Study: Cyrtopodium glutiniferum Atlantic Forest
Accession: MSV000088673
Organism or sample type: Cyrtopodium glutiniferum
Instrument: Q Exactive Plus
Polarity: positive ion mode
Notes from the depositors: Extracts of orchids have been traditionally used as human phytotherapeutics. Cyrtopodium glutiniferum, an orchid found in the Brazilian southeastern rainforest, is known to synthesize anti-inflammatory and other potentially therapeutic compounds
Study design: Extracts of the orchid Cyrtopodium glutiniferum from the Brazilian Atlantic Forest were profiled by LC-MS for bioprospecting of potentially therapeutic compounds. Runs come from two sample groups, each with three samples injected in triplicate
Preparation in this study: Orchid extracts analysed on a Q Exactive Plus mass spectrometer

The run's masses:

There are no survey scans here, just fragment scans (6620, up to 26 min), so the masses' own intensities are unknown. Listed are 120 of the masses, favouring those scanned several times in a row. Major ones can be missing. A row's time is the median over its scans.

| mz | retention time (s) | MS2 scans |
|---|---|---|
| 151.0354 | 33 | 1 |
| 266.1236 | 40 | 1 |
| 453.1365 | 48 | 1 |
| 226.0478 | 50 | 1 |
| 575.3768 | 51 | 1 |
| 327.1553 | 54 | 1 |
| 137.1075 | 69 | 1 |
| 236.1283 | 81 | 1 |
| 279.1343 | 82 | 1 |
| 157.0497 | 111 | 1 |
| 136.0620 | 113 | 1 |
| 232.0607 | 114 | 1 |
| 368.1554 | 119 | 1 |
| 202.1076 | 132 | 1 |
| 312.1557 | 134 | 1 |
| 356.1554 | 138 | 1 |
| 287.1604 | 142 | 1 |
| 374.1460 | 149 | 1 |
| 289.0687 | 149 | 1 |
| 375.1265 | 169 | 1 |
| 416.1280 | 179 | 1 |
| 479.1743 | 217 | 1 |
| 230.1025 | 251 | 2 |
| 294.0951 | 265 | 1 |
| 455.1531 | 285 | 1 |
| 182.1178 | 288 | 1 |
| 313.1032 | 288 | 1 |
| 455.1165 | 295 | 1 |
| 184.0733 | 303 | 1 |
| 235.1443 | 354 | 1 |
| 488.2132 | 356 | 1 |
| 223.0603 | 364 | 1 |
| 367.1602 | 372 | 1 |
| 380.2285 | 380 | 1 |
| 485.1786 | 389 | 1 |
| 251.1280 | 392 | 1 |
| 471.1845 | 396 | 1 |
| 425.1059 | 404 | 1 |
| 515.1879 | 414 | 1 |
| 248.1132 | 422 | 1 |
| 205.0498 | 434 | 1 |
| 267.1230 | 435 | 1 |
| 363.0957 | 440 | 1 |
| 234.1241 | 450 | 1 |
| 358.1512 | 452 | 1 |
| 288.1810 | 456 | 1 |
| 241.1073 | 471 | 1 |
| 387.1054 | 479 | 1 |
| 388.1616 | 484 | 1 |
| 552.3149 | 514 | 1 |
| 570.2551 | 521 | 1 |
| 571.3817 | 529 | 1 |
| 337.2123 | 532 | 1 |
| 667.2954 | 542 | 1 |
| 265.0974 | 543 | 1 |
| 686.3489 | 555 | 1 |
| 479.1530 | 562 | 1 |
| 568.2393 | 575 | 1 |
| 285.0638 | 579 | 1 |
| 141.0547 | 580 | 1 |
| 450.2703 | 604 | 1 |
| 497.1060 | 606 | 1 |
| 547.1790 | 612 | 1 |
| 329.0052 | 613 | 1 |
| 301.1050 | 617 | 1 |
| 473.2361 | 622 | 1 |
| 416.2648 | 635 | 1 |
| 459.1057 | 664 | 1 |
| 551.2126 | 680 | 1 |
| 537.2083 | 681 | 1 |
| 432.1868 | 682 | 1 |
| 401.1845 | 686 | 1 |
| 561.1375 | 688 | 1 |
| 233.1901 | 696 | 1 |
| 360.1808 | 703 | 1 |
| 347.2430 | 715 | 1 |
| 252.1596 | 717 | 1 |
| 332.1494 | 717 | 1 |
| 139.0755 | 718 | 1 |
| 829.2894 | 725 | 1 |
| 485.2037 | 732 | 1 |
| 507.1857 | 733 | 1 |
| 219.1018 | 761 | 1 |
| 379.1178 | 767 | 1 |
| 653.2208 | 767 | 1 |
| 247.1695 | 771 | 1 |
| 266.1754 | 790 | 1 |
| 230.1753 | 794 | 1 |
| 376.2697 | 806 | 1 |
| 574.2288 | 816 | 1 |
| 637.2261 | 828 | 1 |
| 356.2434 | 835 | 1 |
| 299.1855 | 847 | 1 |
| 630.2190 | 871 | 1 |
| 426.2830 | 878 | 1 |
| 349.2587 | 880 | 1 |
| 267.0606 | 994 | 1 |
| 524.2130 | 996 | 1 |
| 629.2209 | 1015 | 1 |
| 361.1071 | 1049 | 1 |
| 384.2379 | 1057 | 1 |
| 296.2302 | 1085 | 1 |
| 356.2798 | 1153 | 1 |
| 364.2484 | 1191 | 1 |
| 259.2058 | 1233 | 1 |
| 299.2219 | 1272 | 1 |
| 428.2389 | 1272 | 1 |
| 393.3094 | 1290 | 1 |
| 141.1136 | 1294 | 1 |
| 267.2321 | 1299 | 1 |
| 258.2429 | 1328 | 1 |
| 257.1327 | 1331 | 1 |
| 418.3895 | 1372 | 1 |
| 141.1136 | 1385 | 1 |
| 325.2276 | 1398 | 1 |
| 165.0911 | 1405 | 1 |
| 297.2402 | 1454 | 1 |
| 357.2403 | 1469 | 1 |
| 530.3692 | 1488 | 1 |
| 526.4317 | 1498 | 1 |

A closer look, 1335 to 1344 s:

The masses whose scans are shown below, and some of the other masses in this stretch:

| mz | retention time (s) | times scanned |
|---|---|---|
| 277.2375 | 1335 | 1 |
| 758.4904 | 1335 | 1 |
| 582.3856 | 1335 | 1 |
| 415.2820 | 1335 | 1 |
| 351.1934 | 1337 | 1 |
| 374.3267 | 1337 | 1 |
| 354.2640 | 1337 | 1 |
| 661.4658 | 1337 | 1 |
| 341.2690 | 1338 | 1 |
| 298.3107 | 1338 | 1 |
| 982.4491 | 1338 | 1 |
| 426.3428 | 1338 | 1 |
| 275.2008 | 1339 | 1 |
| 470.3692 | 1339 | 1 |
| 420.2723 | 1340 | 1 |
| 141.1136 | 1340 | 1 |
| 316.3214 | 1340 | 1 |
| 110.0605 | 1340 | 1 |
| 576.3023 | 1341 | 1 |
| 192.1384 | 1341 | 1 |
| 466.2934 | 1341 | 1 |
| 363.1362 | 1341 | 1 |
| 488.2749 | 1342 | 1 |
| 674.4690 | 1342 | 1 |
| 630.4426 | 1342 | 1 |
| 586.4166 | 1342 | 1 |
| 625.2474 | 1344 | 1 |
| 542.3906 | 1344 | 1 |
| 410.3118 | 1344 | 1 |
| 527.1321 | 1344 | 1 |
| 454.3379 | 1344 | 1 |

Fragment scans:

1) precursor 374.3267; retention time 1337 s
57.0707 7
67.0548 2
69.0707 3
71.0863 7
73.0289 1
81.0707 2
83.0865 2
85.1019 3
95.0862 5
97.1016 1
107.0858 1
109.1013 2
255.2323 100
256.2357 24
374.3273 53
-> Tentatively bis(2-hydroxyethyl)-methyl-(2-tetradecanoyloxyethyl)azanium, CCCCCCCCCCCCCC(=O)OCC[N+](C)(CCO)CCO or a related isomer (C21H44NO4, [M]+). Confidence 0.59.
Peaks: 57.0707: C4H9+ | 71.0863: C5H11+ | 95.0862: C7H11+ | 255.2323: C16H31O2+ | 374.3273: precursor

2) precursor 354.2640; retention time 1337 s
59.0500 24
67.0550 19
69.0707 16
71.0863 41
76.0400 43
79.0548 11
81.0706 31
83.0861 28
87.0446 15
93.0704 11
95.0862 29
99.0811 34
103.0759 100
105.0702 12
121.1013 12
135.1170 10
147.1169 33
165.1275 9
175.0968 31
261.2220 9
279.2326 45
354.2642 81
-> A weak lead: FA 18:2;O amide of glycine, C20H35NO4, [M+H]+. Confidence 0.75.
Peaks: 59.0500: C3H7O+ | 67.0550: C5H7+ | 69.0707: C5H9+ | 71.0863: C5H11+ | 76.0400: C2H6NO2+ | 79.0548: C6H7+ | 81.0706: C6H9+ | 83.0861: C6H11+ | 87.0446: C4H7O2+ | 93.0704: C7H9+ | 95.0862: C7H11+ | 99.0811: C6H11O+ | 103.0759: C5H11O2+ | 105.0702: C8H9+ | 121.1013: C9H13+ | 135.1170: C10H15+ | 147.1169: C11H15+ | 165.1275: C11H17O+ | 175.0968: C8H15O4+ | 261.2220: C18H29O+ (loss of C2H7NO3) | 279.2326: C18H31O2+ (loss of C2H5NO2) | 354.2642: precursor

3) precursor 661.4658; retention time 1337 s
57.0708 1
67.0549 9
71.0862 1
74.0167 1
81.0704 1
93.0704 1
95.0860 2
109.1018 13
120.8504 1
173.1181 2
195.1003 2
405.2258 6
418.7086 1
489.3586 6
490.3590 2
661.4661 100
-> Ion C37H66NaO8+, likely [M+Na]+ of C37H66O8; structure open. Confidence 0.95.
Peaks: 57.0708: C4H9+ | 67.0549: C5H7+ | 71.0862: C5H11+ | 81.0704: C6H9+ | 93.0704: C7H9+ | 95.0860: C7H11+ | 109.1018: C8H13+ | 173.1181: C9H17O3+ | 195.1003: C9H16NaO3+ | 405.2258: C21H34NaO6+ | 489.3586: C30H49O5+ | 661.4661: precursor

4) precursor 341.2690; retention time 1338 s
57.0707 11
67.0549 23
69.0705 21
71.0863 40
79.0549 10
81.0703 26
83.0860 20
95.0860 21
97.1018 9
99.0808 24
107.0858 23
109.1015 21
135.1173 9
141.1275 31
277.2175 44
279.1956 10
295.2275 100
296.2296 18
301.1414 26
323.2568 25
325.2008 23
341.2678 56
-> Precursor loses C2H6O to 295.2275. Small ions: 135.1173 C10H15+, 109.1015 C8H13+, 107.0858 C8H11+, 99.0808 C6H11O+, 97.1018 C7H13+, 95.0860 C7H11+, 83.0860 C6H11+, 81.0703 C6H9+, 79.0549 C6H7+, 69.0705 C5H9+, 67.0549 C5H7+.

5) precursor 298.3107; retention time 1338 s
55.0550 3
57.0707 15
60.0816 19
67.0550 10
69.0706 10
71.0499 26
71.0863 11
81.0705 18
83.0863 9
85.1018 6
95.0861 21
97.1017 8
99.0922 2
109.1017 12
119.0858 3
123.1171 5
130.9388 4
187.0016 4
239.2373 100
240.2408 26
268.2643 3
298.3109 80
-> Ion C19H40NO+, likely [M]+ of C19H40NO; structure open. Confidence 0.75.
Ranked candidates for C19H40NO [M]+: CCCCCCCCCCCCC(=O)CCC[N+](C)(C)C (in silico) (0.15) | trimethyl(5-oxohexadecyl)azanium, CCCCCCCCCCCC(=O)CCCC[N+](C)(C)C (0.05) | none of these (0.80)
Peaks: 57.0707: C4H9+ | 60.0816: C3H10N+ | 67.0550: C5H7+ | 69.0706: C5H9+ | 71.0499: C4H7O+ | 71.0863: C5H11+ | 81.0705: C6H9+ | 83.0863: C6H11+ | 85.1018: C6H13+ | 95.0861: C7H11+ | 97.1017: C7H13+ | 109.1017: C8H13+ | 123.1171: C9H15+ | 239.2373: C16H31O+ (loss of C3H9N) | 298.3109: precursor

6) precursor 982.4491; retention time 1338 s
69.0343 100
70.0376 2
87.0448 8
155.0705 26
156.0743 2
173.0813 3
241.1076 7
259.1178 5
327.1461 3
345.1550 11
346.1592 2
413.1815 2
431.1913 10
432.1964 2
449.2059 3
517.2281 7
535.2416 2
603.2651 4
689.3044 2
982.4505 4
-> Ion C44H72NO23+, likely [M+NH4]+ of C44H68O23; structure open. Confidence 0.90.
Ranked candidates for C44H68O23 [M+NH4]+: CC(O)CC(=O)OC(C)CC(=O)OC(C)CC(=O)OC(C)CC(=O)OC(C)CC(=O)OC(C)CC(=O)OC(C)CC(=O)OC(C)CC(=O)OC(C)CC(=O)OC(C)CC(=O)OC(C)CC(=O)O (in silico) (0.19) | none of these (0.81)
Peaks: 69.0343: C4H5O+ | 87.0448: C4H7O2+ | 155.0705: C8H11O3+ | 241.1076: C12H17O5+ | 259.1178: C12H19O6+ | 345.1550: C16H25O8+ | 982.4505: precursor

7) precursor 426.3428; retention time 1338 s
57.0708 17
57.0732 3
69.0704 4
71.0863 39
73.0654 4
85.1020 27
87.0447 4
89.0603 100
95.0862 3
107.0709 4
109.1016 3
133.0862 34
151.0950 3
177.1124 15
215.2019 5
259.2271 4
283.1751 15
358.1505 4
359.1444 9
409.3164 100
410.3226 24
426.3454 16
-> [M+NH4]+ of C21H44O7; best candidate, uncertain: CCCCCCCCCOCCOCCOCCOCCOCCOCCO. Confidence 0.61. Class: Organooxygen compounds.
Ranked candidates for C21H44O7 [M+NH4]+: CCCCCCCCCOCCOCCOCCOCCOCCOCCO (0.61) | none of these (0.39)
Peaks: 57.0708: C4H9+ | 71.0863: C5H11+ | 73.0654: C4H9O+ | 85.1020: C6H13+ | 89.0603: C4H9O2+ | 133.0862: C6H13O3+ | 177.1124: C8H17O4+ | 215.2019: C13H27O2+ | 426.3454: precursor

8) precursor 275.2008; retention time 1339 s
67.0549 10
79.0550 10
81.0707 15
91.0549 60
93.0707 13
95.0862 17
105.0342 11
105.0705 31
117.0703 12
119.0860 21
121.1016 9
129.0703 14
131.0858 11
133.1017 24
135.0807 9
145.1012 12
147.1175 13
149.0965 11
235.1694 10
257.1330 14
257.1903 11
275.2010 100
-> The ion is C18H27O2+. Confidence 1.00.
Peaks: 67.0549: C5H7+ | 79.0550: C6H7+ | 81.0707: C6H9+ | 91.0549: C7H7+ | 93.0707: C7H9+ | 95.0862: C7H11+ | 105.0342: C7H5O+ | 105.0705: C8H9+ | 117.0703: C9H9+ | 119.0860: C9H11+ | 121.1016: C9H13+ | 129.0703: C10H9+ | 131.0858: C10H11+ | 133.1017: C10H13+ | 135.0807: C9H11O+ | 145.1012: C11H13+ | 147.1175: C11H15+ | 149.0965: C10H13O+ | 235.1694: C15H23O2+ (loss of C3H4) | 257.1903: C18H25O+ (loss of H2O) | 275.2010: precursor

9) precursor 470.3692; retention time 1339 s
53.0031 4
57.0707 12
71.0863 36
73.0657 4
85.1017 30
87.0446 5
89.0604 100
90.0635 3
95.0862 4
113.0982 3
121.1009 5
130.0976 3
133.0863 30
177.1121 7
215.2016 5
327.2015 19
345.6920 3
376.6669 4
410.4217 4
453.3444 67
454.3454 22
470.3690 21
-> Tentatively CCCCCCCCCOCCOCCOCCOCCOCCOCCOCCO or a related isomer (C23H48O8, [M+NH4]+). Confidence 0.52.
Ranked candidates for C23H48O8 [M+NH4]+: CCCCCCCCCOCCOCCOCCOCCOCCOCCOCCO (0.39) | none of these (0.61)
Peaks: 57.0707: C4H9+ | 71.0863: C5H11+ | 85.1017: C6H13+ | 87.0446: C4H7O2+ | 89.0604: C4H9O2+ | 95.0862: C7H11+ | 121.1009: C9H13+ | 133.0863: C6H13O3+ | 177.1121: C8H17O4+ | 215.2016: C13H27O2+ | 453.3444: C23H49O8+ (loss of NH3) | 470.3690: precursor

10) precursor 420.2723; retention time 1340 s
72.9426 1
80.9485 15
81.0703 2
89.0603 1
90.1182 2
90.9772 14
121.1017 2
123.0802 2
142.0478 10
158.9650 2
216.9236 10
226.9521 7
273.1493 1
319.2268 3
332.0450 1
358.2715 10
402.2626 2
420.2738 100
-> Ion C22H39NNaO5+, likely [M+Na]+ of C22H39NO5; structure open.

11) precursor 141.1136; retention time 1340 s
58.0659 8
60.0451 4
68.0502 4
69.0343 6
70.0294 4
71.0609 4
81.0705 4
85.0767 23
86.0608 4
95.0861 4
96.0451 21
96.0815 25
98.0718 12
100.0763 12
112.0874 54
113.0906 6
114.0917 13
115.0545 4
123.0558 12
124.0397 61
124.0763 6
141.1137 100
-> Ion C6H13N4+, likely [M+H]+ of C6H12N4; structure open.

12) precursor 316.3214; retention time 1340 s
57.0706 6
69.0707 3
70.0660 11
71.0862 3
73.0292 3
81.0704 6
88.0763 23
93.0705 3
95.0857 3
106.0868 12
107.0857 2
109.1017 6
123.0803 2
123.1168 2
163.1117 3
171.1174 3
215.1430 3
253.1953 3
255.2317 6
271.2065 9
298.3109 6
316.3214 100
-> Ion formula probably C19H42NO2+. Confidence 0.87.
Ranked candidates: Methyl stearate, CCCCCCCCCCCCCCCCCC(=O)OC as [M+NH4]+ (0.24) | FA 19:0, CCCCCCCCCCCCCCCCCCC(=O)O as [M+NH4]+ (0.13) | 2-[2-hydroxyethyl(pentadecyl)amino]ethanol, CCCCCCCCCCCCCCCN(CCO)CCO as [M+H]+ (0.10) | none of these (0.53)
Peaks: 57.0706: C4H9+ | 69.0707: C5H9+ | 70.0660: C4H8N+ | 71.0862: C5H11+ | 73.0292: C3H5O2+ | 81.0704: C6H9+ | 88.0763: C4H10NO+ | 93.0705: C7H9+ | 95.0857: C7H11+ | 106.0868: C4H12NO2+ | 107.0857: C8H11+ | 109.1017: C8H13+ | 123.1168: C9H15+ | 298.3109: C19H40NO+ (loss of H2O) | 316.3214: precursor

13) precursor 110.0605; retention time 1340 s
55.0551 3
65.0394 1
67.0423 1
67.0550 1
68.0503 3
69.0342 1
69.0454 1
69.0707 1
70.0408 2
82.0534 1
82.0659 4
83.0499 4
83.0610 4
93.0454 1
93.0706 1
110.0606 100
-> The ion is C6H8NO+. Confidence 0.95.
Peaks: 55.0551: C4H7+ (loss of C2HNO) | 65.0394: C5H5+ (loss of CH3NO) | 67.0550: C5H7+ (loss of HNCO) | 68.0503: C4H6N+ (loss of C2H2O) | 69.0342: C4H5O+ (loss of C2H3N) | 82.0659: C5H8N+ (loss of CO) | 83.0499: C5H7O+ (loss of HCN) | 110.0606: precursor

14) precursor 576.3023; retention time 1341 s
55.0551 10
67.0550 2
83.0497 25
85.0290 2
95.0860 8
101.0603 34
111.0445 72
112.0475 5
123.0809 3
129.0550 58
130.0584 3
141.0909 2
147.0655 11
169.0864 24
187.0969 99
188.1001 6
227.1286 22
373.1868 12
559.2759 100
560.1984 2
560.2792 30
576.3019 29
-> Ion C27H46NO12+, likely [M+NH4]+ of C27H42O12; structure open. Confidence 0.90.
Peaks: 55.0551: C4H7+ | 83.0497: C5H7O+ | 95.0860: C7H11+ | 101.0603: C5H9O2+ | 111.0445: C6H7O2+ | 129.0550: C6H9O3+ | 147.0655: C6H11O4+ | 169.0864: C9H13O3+ | 187.0969: C9H15O4+ | 227.1286: C12H19O4+ | 373.1868: C18H29O8+ | 559.2759: C27H43O12+ (loss of NH3) | 576.3019: precursor

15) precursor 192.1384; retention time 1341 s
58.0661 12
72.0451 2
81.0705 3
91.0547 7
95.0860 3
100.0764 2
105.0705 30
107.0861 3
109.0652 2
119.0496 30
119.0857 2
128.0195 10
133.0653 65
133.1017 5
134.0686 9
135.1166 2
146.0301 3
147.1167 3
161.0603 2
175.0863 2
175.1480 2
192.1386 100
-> Tentatively DEET, CCN(CC)C(=O)c1cccc(C)c1 or a related isomer (C12H17NO, [M+H]+). Confidence 0.70. Class: Benzene and substituted derivatives.
Ranked candidates for C12H17NO [M+H]+: DEET, CCN(CC)C(=O)c1cccc(C)c1 (0.40) | N,N-diethyl-4-methylbenzamide, CCN(CC)C(=O)c1ccc(C)cc1 (0.03) | none of these (0.57)
Peaks: 58.0661: C3H8N+ | 81.0705: C6H9+ | 91.0547: C7H7+ | 95.0860: C7H11+ (loss of C5H7NO) | 105.0705: C8H9+ (loss of C4H9NO) | 107.0861: C8H11+ (loss of C4H7NO) | 119.0496: C8H7O+ (loss of C4H11N) | 133.0653: C9H9O+ (loss of C3H9N) | 133.1017: C10H13+ (loss of C2H5NO) | 192.1386: precursor

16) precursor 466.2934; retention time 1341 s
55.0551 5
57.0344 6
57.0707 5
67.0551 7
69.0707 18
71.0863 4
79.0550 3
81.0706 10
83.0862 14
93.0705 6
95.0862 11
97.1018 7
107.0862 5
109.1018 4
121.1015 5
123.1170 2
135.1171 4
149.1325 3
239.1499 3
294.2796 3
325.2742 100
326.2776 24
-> Lipid: LPE 17:1 (C22H44NO7P, [M+H]+).
Peaks: 55.0551: C4H7+ | 57.0344: C3H5O+ | 57.0707: C4H9+ | 67.0551: C5H7+ | 69.0707: C5H9+ | 81.0706: C6H9+ | 83.0862: C6H11+ | 93.0705: C7H9+ | 95.0862: C7H11+ | 97.1018: C7H13+ | 107.0862: C8H11+ | 109.1018: C8H13+ | 121.1015: C9H13+ | 135.1171: C10H15+ | 325.2742: C20H37O3+

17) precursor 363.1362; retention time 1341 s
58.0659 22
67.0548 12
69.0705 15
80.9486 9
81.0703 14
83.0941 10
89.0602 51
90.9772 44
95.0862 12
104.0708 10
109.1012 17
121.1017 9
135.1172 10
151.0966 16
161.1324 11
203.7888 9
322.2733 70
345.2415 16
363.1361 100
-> Small ions: 135.1172 C10H15+, 121.1017 C9H13+, 109.1012 C8H13+, 104.0708 C4H10NO2+, 95.0862 C7H11+, 89.0602 C4H9O2+, 81.0703 C6H9+, 69.0705 C5H9+, 67.0548 C5H7+. Commonly read as 89.0602 (polyethylene glycol unit), though other structures fit.

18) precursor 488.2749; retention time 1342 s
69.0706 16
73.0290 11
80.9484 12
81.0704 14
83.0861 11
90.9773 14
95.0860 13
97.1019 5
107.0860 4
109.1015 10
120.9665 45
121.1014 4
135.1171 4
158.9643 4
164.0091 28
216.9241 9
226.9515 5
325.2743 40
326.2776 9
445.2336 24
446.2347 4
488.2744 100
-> Elutes with scan 16, and the two masses fit one molecule, C22H44NO7P, as [M+H]+ there and [M+Na]+ here. So this ion is probably C22H44NNaO7P+.
Peaks: 69.0706: C5H9+ | 73.0290: C3H5O2+ | 81.0704: C6H9+ | 83.0861: C6H11+ | 95.0860: C7H11+ | 97.1019: C7H13+ | 107.0860: C8H11+ | 109.1015: C8H13+ | 121.1014: C9H13+ | 135.1171: C10H15+ | 164.0091: C2H8NNaO4P+ | 325.2743: C20H37O3+ | 445.2336: C20H39NaO7P+ (loss of C2H5N) | 488.2744: precursor

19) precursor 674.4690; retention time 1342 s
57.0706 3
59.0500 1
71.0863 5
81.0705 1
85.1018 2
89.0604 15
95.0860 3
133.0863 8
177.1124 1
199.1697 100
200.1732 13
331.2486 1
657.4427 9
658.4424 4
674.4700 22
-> Likely CCCCCCCCCC(=O)OCCOCCOCCOCCOCCOCCOCCOCCOCCOCCOCCO (C32H64O13, [M+NH4]+). Confidence 0.76. Class: Fatty Acyls.
Ranked candidates for C32H64O13 [M+NH4]+: CCCCCCCCCC(=O)OCCOCCOCCOCCOCCOCCOCCOCCOCCOCCOCCO (0.76) | none of these (0.24)
Peaks: 71.0863: C5H11+ | 89.0604: C4H9O2+ | 133.0863: C6H13O3+ | 199.1697: C12H23O2+ | 657.4427: C32H65O13+ (loss of NH3) | 674.4700: precursor

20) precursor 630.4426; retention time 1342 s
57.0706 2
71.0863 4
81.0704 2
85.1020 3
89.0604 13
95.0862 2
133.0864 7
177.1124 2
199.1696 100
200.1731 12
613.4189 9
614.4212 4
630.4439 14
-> Likely CCCCCCCCCC(=O)OCCOCCOCCOCCOCCOCCOCCOCCOCCOCCO (C30H60O12, [M+NH4]+). Confidence 0.74.
Ranked candidates for C30H60O12 [M+NH4]+: CCCCCCCCCC(=O)OCCOCCOCCOCCOCCOCCOCCOCCOCCOCCO (0.74) | none of these (0.26)
Peaks: 89.0604: C4H9O2+ | 133.0864: C6H13O3+ | 199.1696: C12H23O2+ | 613.4189: C30H61O12+ (loss of NH3) | 630.4439: precursor

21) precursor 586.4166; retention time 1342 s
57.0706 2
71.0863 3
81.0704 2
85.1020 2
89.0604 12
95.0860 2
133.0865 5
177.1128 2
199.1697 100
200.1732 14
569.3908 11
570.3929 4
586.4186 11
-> Likely CCCCCCCCCC(=O)OCCOCCOCCOCCOCCOCCOCCOCCOCCO (C28H56O11, [M+NH4]+). Confidence 0.71. Class: Fatty Acyls.
Ranked candidates for C28H56O11 [M+NH4]+: CCCCCCCCCC(=O)OCCOCCOCCOCCOCCOCCOCCOCCOCCO (0.71) | none of these (0.29)
Peaks: 89.0604: C4H9O2+ | 133.0865: C6H13O3+ | 199.1697: C12H23O2+ | 569.3908: C28H57O11+ (loss of NH3) | 586.4186: precursor

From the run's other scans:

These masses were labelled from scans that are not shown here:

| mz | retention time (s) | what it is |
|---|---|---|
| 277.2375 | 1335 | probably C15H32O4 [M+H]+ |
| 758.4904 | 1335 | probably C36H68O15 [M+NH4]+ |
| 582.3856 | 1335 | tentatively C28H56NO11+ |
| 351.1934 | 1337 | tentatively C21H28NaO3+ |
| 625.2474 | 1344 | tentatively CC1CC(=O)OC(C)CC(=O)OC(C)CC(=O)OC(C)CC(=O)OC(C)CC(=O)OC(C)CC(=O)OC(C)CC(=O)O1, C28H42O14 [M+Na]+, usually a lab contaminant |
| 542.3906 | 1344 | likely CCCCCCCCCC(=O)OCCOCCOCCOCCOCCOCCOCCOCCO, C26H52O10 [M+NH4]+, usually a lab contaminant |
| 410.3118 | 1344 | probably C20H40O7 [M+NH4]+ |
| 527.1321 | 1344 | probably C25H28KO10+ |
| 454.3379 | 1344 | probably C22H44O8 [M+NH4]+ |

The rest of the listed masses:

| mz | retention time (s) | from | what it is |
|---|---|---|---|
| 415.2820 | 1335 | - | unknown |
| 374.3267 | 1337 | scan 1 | tentatively bis(2-hydroxyethyl)-methyl-(2-tetradecanoyloxyethyl)azanium or an isomer, C21H44NO4 [M]+, usually a lab contaminant |
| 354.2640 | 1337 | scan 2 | tentatively FA 18:2;O amide of glycine, C20H35NO4 [M+H]+ |
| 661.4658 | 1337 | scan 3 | probably C37H66O8 [M+Na]+ |
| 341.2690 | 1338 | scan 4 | unknown |
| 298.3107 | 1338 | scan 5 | probably C19H40NO [M]+ |
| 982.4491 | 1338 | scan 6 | probably C44H68O23 [M+NH4]+ |
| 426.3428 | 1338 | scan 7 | tentatively CCCCCCCCCOCCOCCOCCOCCOCCOCCO, C21H44O7 [M+NH4]+, usually a lab contaminant |
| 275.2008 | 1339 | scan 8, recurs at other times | C18H27O2+ (perhaps background, or a peak's tail) |
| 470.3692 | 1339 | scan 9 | tentatively CCCCCCCCCOCCOCCOCCOCCOCCOCCOCCO or an isomer, C23H48O8 [M+NH4]+, usually a lab contaminant |
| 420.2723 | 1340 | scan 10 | probably C22H39NO5 [M+Na]+ |
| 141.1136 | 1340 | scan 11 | probably C6H12N4 [M+H]+ |
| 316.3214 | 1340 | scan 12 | tentatively C19H42NO2+ |
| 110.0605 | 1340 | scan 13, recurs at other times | C6H8NO+ (perhaps background, or a peak's tail) |
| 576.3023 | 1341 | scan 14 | probably C27H42O12 [M+NH4]+ |
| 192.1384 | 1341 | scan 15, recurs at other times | tentatively DEET or an isomer, C12H17NO [M+H]+ (perhaps background, or a peak's tail) |
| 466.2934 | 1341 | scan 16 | LPE 17:1, C22H44NO7P [M+H]+ |
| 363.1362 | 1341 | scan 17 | unknown |
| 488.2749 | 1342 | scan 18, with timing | probably [M+Na]+ of the molecule that gives 466.2934 (LPE 17:1) |
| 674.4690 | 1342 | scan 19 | likely CCCCCCCCCC(=O)OCCOCCOCCOCCOCCOCCOCCOCCOCCOCCOCCO, C32H64O13 [M+NH4]+, usually a lab contaminant |
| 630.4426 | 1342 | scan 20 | likely CCCCCCCCCC(=O)OCCOCCOCCOCCOCCOCCOCCOCCOCCOCCO, C30H60O12 [M+NH4]+, usually a lab contaminant |
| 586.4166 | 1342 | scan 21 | likely CCCCCCCCCC(=O)OCCOCCOCCOCCOCCOCCOCCOCCOCCO, C28H56O11 [M+NH4]+, usually a lab contaminant |

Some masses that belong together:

- At 1341 s, 2 masses probably come from one molecule, LPE 17:1 (C22H44NO7P): 466.2934 [M+H]+ and 488.2749 [M+Na]+.